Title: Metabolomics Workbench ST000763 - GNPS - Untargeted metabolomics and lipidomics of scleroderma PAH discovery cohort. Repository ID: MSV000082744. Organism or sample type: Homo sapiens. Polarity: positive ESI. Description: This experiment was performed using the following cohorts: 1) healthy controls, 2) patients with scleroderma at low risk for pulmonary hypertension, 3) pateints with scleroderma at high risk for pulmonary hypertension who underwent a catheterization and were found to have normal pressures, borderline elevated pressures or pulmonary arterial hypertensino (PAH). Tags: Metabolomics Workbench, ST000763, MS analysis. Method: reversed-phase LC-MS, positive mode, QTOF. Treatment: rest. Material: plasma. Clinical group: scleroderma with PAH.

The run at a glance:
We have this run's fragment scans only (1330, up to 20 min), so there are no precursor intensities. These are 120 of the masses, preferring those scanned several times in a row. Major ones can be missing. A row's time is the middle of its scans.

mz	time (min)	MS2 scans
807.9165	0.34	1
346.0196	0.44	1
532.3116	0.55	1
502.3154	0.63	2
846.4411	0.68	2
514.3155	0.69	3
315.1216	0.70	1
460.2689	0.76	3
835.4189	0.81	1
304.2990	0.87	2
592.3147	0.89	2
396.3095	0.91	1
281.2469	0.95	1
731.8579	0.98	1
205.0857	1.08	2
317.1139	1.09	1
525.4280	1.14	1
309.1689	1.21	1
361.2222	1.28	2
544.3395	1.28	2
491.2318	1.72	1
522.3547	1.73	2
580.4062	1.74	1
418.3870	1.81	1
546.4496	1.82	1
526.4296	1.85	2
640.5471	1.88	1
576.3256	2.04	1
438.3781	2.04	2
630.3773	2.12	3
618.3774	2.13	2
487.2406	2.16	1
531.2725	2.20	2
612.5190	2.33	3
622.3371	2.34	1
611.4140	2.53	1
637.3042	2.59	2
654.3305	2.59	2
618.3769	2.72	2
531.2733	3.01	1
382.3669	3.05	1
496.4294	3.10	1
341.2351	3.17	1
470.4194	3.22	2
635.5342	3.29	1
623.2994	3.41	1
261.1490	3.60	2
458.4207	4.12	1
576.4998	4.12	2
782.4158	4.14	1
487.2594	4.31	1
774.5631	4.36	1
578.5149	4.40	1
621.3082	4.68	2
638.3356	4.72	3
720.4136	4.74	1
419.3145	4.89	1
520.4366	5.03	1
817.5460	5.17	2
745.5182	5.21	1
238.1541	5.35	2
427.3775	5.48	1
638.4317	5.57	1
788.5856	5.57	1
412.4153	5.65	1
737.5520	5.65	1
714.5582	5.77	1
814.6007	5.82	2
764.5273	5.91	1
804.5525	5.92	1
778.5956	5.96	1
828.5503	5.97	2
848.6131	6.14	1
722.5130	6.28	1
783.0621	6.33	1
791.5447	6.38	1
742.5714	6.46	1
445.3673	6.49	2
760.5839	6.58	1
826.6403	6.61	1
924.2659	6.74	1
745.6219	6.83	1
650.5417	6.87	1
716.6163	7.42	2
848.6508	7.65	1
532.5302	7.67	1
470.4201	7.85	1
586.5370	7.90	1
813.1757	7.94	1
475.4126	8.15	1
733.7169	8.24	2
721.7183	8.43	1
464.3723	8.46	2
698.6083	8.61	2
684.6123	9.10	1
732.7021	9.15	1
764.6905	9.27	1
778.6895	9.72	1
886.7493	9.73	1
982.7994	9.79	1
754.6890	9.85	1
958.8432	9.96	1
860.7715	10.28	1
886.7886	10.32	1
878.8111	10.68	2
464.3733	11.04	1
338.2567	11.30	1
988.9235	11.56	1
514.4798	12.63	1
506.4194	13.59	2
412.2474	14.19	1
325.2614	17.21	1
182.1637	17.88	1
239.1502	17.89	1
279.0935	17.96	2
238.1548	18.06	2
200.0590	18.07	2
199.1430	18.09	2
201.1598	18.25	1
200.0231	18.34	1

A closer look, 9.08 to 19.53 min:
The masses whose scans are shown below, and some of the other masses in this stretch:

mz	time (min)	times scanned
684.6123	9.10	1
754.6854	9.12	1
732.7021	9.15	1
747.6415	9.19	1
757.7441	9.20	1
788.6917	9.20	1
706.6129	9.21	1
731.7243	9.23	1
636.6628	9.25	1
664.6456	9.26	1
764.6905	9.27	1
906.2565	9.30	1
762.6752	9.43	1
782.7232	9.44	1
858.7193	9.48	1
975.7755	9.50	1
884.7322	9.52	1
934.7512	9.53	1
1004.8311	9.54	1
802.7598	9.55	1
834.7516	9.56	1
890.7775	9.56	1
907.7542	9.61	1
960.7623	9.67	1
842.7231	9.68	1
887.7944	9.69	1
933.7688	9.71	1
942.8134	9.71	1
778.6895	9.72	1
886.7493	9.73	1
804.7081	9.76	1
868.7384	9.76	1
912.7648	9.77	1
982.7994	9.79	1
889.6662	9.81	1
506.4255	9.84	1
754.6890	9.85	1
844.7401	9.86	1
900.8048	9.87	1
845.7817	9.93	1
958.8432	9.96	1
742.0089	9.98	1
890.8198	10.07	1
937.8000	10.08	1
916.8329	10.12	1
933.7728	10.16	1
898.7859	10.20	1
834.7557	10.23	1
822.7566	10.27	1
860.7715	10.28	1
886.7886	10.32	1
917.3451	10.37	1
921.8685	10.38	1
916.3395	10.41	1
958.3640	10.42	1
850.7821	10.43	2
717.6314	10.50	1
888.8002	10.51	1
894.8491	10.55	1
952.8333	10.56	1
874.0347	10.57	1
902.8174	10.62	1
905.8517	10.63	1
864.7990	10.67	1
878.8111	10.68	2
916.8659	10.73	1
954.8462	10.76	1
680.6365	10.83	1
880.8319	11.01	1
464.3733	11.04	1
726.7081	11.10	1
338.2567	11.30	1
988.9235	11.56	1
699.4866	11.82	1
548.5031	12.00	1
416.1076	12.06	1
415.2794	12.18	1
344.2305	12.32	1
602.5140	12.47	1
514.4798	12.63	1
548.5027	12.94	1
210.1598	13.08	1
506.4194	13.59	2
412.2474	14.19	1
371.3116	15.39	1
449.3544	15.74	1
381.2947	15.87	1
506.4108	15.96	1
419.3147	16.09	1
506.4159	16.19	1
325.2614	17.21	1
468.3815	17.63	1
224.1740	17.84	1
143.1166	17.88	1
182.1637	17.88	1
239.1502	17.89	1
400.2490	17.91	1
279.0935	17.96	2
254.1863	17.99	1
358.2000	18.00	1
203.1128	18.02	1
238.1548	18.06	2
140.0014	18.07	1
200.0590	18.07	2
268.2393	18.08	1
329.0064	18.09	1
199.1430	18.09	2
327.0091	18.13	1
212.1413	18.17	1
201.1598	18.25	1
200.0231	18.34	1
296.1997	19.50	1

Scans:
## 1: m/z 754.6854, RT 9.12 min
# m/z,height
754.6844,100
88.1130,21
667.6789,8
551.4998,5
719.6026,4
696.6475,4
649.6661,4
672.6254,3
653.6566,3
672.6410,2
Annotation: Low-mass fragments fit 88.1130 C5H14N+.

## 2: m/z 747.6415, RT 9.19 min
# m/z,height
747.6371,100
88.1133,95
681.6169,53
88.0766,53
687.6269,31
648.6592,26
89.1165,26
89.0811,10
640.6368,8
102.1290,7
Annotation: Best ion formula, uncertain: C49H83N2O3+. Another ion of the same compound would help confirm this. Confidence 0.51.
Peak assignments:
  747.6371: precursor
  681.6169: C46H81O3+ (C3H2N2 lost)
  102.1290: C6H16N+
  88.1133: C5H14N+
  88.0766: C4H10NO+

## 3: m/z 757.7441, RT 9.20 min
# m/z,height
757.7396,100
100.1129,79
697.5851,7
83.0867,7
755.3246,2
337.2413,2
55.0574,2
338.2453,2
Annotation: Low-mass fragments fit 100.1129 C6H14N+, 83.0867 C6H11+.

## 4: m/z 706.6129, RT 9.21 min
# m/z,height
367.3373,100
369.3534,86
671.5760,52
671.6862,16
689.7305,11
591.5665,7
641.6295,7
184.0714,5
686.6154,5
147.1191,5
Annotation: [M+NH4]+ of CE 20:4;O, C47H76O3. A better scan would help confirm this. Confidence 0.92.
Peak assignments:
  671.5760: C47H75O2+ (H2O + NH3 lost)
  369.3534: C27H45+
  367.3373: C27H43+

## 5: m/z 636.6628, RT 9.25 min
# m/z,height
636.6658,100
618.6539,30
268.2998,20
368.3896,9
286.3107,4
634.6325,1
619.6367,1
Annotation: Tentatively N-[(2S,3R)-3-hydroxyoctadecan-2-yl]tetracosanamide, CCCCCCCCCCCCCCCCCCCCCCCC(=O)NC(C)C(O)CCCCCCCCCCCCCCC or a related isomer (C42H85NO2, [M+H]+). Confidence 0.53.
Peak assignments:
  636.6658: precursor
  618.6539: C42H84NO+ (H2O lost)
  368.3896: C24H50NO+
  286.3107: C18H40NO+
  268.2998: C18H38N+

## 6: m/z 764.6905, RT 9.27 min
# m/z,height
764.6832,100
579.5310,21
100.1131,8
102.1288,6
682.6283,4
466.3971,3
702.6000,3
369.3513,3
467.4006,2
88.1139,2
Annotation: Low-mass fragments fit 102.1288 C6H16N+, 100.1131 C6H14N+.

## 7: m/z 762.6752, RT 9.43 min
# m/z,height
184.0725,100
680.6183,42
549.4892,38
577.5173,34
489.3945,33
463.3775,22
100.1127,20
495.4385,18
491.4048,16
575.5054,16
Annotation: Low-mass fragments fit 100.1127 C6H14N+.

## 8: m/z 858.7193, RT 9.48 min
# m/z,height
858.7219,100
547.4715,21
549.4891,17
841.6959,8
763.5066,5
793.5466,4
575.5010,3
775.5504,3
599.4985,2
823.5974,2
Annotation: Best ion formula, uncertain: C53H96NO7+.
Peak assignments:
  858.7219: precursor
  841.6959: C53H93O7+ (NH3 lost)
  575.5010: C37H67O4+
  549.4891: C35H65O4+
  547.4715: C35H63O4+

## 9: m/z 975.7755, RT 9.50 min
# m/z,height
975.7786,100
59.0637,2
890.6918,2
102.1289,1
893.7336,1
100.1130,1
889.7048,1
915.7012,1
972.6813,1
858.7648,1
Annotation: Best ion formula, uncertain: C61H103N2O7+. Another ion of the same compound would help confirm this. Confidence 0.83.
Peak assignments:
  975.7786: precursor
  915.7012: C59H95O7+ (C2H8N2 lost)
  890.6918: C56H92NO7+ (C5H11N lost)
  858.7648: C58H100NO3+ (C3H3NO4 lost)
  102.1289: C6H16N+
  100.1130: C6H14N+

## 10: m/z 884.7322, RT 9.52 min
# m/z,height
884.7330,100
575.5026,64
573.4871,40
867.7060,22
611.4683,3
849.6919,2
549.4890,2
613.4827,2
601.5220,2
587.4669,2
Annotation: Best ion formula, uncertain: C55H98NO7+.
Peak assignments:
  884.7330: precursor
  867.7060: C55H95O7+ (NH3 lost)
  611.4683: C39H63O5+
  575.5026: C37H67O4+
  573.4871: C37H65O4+

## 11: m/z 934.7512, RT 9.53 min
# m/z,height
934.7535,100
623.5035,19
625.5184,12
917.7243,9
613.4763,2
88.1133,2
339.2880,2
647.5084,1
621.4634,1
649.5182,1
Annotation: Ion C59H100NO7+, likely [M+NH4]+ of C59H96O7; structure open. Confidence 0.89. Class: Glycerolipids.
Peak assignments:
  934.7535: precursor
  917.7243: C59H97O7+ (NH3 lost)
  649.5182: C43H69O4+
  647.5084: C43H67O4+
  625.5184: C41H69O4+
  623.5035: C41H67O4+
  339.2880: C21H39O3+

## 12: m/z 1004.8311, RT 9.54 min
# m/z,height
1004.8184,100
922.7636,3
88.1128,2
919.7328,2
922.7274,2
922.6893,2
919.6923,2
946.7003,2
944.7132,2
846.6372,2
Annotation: Low-mass fragments fit 88.1128 C5H14N+.

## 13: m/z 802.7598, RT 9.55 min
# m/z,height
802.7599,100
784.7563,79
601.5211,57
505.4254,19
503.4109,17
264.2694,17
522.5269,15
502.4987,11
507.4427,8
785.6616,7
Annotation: Ion C52H100NO4+, likely [M+H]+ of C52H99NO4; structure open. A better scan would help confirm this. Confidence 0.70.
Peak assignments:
  802.7599: precursor
  784.7563: C52H98NO3+ (H2O lost)
  522.5269: C34H68NO2+
  507.4427: C32H59O4+
  505.4254: C32H57O4+
  502.4987: C34H64NO+
  264.2694: C18H34N+
Candidates for C52H99NO4 [M+H]+, with the chance of each:
  CCCCCCCCC=CCCCCCCCC(=O)OCC(NC(=O)CCCCCCCCCCCCCCC)C(O)C=CCCCCCCCCCCCCC (23%)
  CCCCCCCCC=CCCCCCCCC(=O)NC(COC(=O)CCCCCCCCCCCCCCC)C(O)C=CCCCCCCCCCCCCC (4%)
  none of these (73%)

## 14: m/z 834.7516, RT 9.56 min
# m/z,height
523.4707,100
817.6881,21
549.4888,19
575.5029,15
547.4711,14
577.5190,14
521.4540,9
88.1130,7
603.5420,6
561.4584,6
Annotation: Best ion formula, uncertain: C52H100NO6+. Confidence 0.63.
Peak assignments:
  577.5190: C37H69O4+
  575.5029: C37H67O4+
  549.4888: C35H65O4+
  547.4711: C35H63O4+
  523.4707: C33H63O4+
  521.4540: C33H61O4+

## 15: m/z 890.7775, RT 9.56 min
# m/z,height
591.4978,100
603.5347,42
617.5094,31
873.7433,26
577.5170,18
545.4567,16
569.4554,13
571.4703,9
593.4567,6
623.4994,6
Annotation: Best ion formula, uncertain: C55H104NO7+.
Peak assignments:
  603.5347: C39H71O4+
  591.4978: C37H67O5+
  577.5170: C37H69O4+
  545.4567: C35H61O4+

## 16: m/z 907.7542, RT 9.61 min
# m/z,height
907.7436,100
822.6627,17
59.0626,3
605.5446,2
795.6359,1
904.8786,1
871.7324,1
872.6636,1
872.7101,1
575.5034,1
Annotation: Best ion formula, uncertain: C57H99N2O6+. Another ion of the same compound would help confirm this. Confidence 0.54.
Peak assignments:
  907.7436: precursor
  872.7101: C57H94NO5+ (H2O + NH3 lost)
  871.7324: C57H95N2O4+ (2 H2O lost)
  822.6627: C52H88NO6+ (C5H11N lost)

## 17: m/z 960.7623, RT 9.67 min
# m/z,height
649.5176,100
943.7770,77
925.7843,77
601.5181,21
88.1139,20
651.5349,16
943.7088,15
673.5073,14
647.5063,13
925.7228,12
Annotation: Precursor loses H2O + NH3 to 925.7228.

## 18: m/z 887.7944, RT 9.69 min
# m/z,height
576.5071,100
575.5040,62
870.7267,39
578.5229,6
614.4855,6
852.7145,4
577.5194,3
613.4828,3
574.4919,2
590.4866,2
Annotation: Best ion formula, uncertain: C56H104NO6+.

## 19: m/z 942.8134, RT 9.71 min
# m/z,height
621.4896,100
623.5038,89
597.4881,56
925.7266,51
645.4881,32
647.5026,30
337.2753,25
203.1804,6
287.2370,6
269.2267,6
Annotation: Best ion formula, uncertain: C57H109NNaO7+. Another ion of the same compound would help confirm this.

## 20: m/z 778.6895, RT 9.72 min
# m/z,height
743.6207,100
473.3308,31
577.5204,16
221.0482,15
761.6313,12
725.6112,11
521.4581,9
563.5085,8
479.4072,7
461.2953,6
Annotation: Composition C48H92NO6+; not identified further.

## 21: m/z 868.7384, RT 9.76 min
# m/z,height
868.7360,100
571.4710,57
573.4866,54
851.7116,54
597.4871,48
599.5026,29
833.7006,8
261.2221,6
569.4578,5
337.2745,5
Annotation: Lipid: TG 52:6 (C55H94O6, [M+NH4]+).
Peak assignments:
  868.7360: precursor
  851.7116: C55H95O6+ (NH3 lost)
  833.7006: C55H93O5+ (H2O + NH3 lost)
  599.5026: C39H67O4+
  597.4871: C39H65O4+
  573.4866: C37H65O4+
  571.4710: C37H63O4+
  569.4578: C37H61O4+
  337.2745: C21H37O3+
  261.2221: C18H29O+

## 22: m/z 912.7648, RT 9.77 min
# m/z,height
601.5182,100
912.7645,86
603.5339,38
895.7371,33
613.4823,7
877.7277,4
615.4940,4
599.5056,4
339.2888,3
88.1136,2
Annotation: Best ion formula, uncertain: C57H102NO7+.
Peak assignments:
  912.7645: precursor
  895.7371: C57H99O7+ (NH3 lost)
  613.4823: C39H65O5+
  603.5339: C39H71O4+
  601.5182: C39H69O4+

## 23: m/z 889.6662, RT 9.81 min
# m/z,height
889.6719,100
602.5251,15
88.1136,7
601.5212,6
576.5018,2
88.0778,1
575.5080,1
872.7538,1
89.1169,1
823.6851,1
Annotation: Elutes with scan 21, and together they fit one molecule, C55H94O6, as [M+NH4]+ there and [M+K]+ here. The ion is then C55H94KO6+.
Peak assignments:
  889.6719: precursor
  823.6851: C53H91O6+ (C2H3K lost)
  601.5212: C39H69O4+
  575.5080: C37H67O4+

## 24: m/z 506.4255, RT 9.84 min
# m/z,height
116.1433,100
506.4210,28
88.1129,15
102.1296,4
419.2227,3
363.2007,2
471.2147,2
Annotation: Low-mass fragments fit 116.1433 C7H18N+, 88.1129 C5H14N+.

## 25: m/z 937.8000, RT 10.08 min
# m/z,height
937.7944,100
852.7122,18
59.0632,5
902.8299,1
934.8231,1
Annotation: Best ion formula, uncertain: C59H105N2O6+. Another ion of the same compound would help confirm this. Confidence 0.86.
Peak assignments:
  937.7944: precursor
  852.7122: C54H94NO6+ (C5H11N lost)

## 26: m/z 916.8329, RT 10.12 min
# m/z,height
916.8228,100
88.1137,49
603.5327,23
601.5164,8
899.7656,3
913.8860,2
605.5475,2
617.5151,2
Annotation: Composition C58H110NO6+; not identified further.

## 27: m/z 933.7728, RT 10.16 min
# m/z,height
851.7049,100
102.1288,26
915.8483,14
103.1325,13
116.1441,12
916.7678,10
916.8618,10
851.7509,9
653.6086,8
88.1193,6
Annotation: Low-mass fragments fit 116.1441 C7H18N+, 102.1288 C6H16N+.

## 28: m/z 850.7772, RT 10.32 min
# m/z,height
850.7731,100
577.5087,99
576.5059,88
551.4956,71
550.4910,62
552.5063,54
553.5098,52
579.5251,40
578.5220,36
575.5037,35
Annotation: Composition C53H102NO6+; not identified further. Confidence 0.94. Class: Glycerolipids. What was isolated is the M+2 isotope of that ion.

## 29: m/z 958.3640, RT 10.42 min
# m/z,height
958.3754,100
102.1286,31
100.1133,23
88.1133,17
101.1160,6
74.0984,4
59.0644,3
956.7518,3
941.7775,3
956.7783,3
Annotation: Low-mass fragments fit 102.1286 C6H16N+, 100.1133 C6H14N+, 88.1133 C5H14N+.

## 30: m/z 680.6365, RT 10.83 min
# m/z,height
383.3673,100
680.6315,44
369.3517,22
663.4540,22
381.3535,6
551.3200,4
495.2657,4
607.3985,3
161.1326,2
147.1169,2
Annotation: [M+NH4]+ of C46H78O2; probably SE 28:1/18:2, CCCCCC=CCC=CCCCCCCCC(=O)OC1CCC2(C)C(=CCC3C2CCC2(C)C(C(C)CCC(C)C(C)C)CCC32)C1 or a near isomer. Confidence 0.81. Class: Steroids and steroid derivatives.
Peak assignments:
  680.6315: precursor
  383.3673: C28H47+
  381.3535: C28H45+
  369.3517: C27H45+
Candidates for C46H78O2 [M+NH4]+, with the chance of each:
  SE 28:1/18:2, CCCCCC=CCC=CCCCCCCCC(=O)OC1CCC2(C)C(=CCC3C2CCC2(C)C(C(C)CCC(C)C(C)C)CCC32)C1 (46%)
  CCCCCC=CCC=CCCCCCCCC(=O)OC1CCC2(C)C(=CCC3(C)C2CCC2(C)C(C(C)CCCC(C)C)CCC23)C1 (12%)
  CCCCCC=CCC=CCCCCCCCC(=O)OC1CCC2(C)C(=CCC3C2CCC2(C)C(C(C)CCCCC(C)C)CCC32)C1 (4%)
  none of these (38%)

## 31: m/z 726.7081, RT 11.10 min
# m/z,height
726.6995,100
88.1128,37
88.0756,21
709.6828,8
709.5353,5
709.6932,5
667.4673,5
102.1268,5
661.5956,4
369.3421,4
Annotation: Precursor loses NH3 to 709.6828. Candidate ion formulas, none certain: C49H92NO2+ 0.76. Assuming C49H92NO2+: assigned ions: 709.6932 C49H89O2+, 709.6828 C49H89O2+.

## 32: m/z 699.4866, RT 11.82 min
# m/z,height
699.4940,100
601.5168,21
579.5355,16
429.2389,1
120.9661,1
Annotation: Ion C37H73NaO8P+, likely [M+Na]+ of C37H73O8P; structure open. Confidence 0.80. Class: Glycerophospholipids.
Peak assignments:
  699.4940: precursor
  601.5168: C37H70NaO4+ (H3PO4 lost)
  579.5355: C35H72NaO4+ (C2HO4P lost)

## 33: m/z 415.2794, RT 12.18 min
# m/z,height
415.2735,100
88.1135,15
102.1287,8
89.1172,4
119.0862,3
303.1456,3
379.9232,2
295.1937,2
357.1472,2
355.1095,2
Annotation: Low-mass fragments fit 119.0862 C9H11+, 102.1287 C6H16N+, 88.1135 C5H14N+. Candidate ion formulas, none certain: C21H39N2O6+ 0.44.

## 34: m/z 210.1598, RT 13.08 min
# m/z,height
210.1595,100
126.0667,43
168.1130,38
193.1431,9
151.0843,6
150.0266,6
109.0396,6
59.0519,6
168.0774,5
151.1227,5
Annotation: Best ion formula, uncertain: C11H20N3O+. The call may need more than this one scan. Confidence 0.67.
Peak assignments:
  210.1595: precursor
  168.1130: C8H14N3O+ (C3H6 lost)
  151.1227: C9H15N2+ (C2H5NO lost)
  126.0667: C5H8N3O+ (C6H12 lost)
  109.0396: C5H5N2O+ (C6H15N lost)

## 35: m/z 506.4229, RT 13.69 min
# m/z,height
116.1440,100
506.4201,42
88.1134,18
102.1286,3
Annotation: Low-mass fragments fit 116.1440 C7H18N+, 88.1134 C5H14N+. Candidate ion formulas, none certain: C31H56NO4+ 0.42; C28H60NO4S+ 0.15.

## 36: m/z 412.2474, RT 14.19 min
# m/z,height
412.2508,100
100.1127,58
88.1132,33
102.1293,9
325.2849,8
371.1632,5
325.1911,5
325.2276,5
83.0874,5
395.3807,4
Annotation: Low-mass fragments fit 102.1293 C6H16N+, 100.1127 C6H14N+, 88.1132 C5H14N+. Candidate ion formulas, none certain: C18H39NO7P+ 0.14.

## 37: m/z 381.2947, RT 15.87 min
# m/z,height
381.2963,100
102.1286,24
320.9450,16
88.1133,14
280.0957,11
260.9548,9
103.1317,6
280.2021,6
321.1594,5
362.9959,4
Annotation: Low-mass fragments fit 102.1286 C6H16N+, 88.1133 C5H14N+.

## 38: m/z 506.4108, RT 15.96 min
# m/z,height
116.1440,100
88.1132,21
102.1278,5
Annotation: Candidate ion formulas, none certain: C33H52N3O+ 0.62. The first would be C33H51N3O as [M+H]+. Assuming C33H52N3O+: assigned ions: 116.1440 C7H18N+, 102.1278 C6H16N+, 88.1132 C5H14N+.

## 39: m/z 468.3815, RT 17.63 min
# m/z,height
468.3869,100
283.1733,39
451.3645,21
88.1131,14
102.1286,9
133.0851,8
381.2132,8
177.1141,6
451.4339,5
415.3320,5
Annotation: Low-mass fragments fit 102.1286 C6H16N+, 88.1131 C5H14N+.

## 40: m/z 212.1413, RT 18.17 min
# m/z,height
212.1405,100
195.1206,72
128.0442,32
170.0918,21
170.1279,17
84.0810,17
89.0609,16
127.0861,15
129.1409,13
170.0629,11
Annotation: Low-mass fragments fit 89.0609 C4H9O2+, 84.0810 C5H10N+. Possible markers: 89.0609 (polyethylene glycol unit), 84.0810 (lysine or pipecolate immonium).

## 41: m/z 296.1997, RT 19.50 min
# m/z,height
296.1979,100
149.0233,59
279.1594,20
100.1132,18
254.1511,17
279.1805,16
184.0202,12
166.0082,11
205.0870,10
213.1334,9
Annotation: Low-mass fragments fit 100.1132 C6H14N+.

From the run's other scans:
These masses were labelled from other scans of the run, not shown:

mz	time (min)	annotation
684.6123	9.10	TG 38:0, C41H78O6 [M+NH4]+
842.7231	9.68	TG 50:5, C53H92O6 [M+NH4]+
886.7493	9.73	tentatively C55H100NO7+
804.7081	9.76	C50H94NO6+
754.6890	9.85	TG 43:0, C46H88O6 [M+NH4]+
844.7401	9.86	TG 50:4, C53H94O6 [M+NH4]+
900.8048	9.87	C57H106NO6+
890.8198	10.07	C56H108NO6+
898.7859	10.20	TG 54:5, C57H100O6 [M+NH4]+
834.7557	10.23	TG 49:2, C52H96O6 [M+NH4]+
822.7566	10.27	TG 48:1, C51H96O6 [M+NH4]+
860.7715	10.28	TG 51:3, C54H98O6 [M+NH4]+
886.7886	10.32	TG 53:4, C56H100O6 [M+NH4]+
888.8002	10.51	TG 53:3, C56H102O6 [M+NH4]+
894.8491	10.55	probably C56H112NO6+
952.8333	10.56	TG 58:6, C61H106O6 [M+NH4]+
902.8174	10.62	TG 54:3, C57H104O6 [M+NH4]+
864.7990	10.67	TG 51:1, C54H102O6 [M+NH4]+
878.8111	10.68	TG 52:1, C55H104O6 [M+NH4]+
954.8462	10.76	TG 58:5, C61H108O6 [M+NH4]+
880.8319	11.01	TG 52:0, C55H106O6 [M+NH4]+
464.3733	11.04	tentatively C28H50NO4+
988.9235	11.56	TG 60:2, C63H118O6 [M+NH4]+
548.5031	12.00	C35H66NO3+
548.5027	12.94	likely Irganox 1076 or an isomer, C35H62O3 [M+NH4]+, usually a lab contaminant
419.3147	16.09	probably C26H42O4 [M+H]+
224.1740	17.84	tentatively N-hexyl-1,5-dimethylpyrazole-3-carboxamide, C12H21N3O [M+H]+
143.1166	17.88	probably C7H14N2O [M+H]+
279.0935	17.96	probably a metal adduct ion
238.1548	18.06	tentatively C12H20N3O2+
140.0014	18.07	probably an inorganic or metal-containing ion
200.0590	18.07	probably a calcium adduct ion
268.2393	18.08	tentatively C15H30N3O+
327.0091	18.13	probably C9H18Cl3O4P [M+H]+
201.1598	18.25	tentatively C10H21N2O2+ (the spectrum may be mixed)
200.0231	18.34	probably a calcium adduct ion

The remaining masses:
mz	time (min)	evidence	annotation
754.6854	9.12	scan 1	unknown
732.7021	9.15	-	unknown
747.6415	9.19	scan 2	tentatively C49H83N2O3+
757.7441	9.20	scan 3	unknown
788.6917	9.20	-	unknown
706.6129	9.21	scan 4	likely CE 20:4;O, C47H76O3 [M+NH4]+
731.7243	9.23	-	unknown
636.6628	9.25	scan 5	tentatively N-[(2S,3R)-3-hydroxyoctadecan-2-yl]tetracosanamide or an isomer, C42H85NO2 [M+H]+
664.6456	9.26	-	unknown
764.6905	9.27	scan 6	unknown
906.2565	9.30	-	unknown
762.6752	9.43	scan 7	unknown
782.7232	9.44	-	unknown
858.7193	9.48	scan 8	tentatively C53H96NO7+
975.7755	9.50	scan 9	tentatively C61H103N2O7+
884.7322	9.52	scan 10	tentatively C55H98NO7+
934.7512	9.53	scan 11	probably C59H96O7 [M+NH4]+
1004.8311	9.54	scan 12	unknown
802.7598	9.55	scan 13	probably C52H99NO4 [M+H]+
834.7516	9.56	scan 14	tentatively C52H100NO6+
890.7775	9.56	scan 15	tentatively C55H104NO7+
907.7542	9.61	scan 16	tentatively C57H99N2O6+
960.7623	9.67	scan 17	unknown
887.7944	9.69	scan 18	perhaps an isotope peak of C56H104NO6+
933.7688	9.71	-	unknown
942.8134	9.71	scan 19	tentatively C57H109NNaO7+
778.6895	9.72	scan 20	probably C48H92NO6+
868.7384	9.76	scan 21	TG 52:6, C55H94O6 [M+NH4]+
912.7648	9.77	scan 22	tentatively C57H102NO7+
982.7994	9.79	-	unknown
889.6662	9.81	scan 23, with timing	probably [M+K]+ of the molecule that gives 868.7384 (TG 52:6)
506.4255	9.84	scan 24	unknown
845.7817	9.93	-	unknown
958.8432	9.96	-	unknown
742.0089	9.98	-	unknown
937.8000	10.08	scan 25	tentatively C59H105N2O6+
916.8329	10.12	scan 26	probably C58H110NO6+
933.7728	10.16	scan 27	unknown
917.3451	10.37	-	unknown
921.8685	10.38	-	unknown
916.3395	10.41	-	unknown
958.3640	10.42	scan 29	unknown
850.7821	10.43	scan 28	perhaps an isotope peak of C53H102NO6+
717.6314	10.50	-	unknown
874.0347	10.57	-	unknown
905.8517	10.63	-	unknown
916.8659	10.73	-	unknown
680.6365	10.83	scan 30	likely SE 28:1/18:2 or an isomer, C46H78O2 [M+NH4]+
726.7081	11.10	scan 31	unknown
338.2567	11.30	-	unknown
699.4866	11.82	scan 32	probably C37H73O8P [M+Na]+
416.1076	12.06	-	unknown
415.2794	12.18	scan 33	unknown
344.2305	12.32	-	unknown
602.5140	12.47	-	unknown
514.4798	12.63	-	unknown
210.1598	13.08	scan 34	tentatively C11H20N3O+
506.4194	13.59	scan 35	unknown
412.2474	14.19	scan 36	unknown
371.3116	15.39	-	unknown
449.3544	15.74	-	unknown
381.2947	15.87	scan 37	unknown
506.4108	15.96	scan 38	unknown
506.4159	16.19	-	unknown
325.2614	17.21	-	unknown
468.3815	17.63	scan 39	unknown
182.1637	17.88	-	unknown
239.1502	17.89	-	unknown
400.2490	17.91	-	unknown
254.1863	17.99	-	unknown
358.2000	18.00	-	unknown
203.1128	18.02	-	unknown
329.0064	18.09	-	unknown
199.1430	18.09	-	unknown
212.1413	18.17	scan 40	unknown
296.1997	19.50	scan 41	unknown

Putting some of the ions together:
- At 9.76 min, 2 masses probably come from one molecule, TG 52:6 (C55H94O6): 868.7384 [M+NH4]+ and 889.6662 [M+K]+.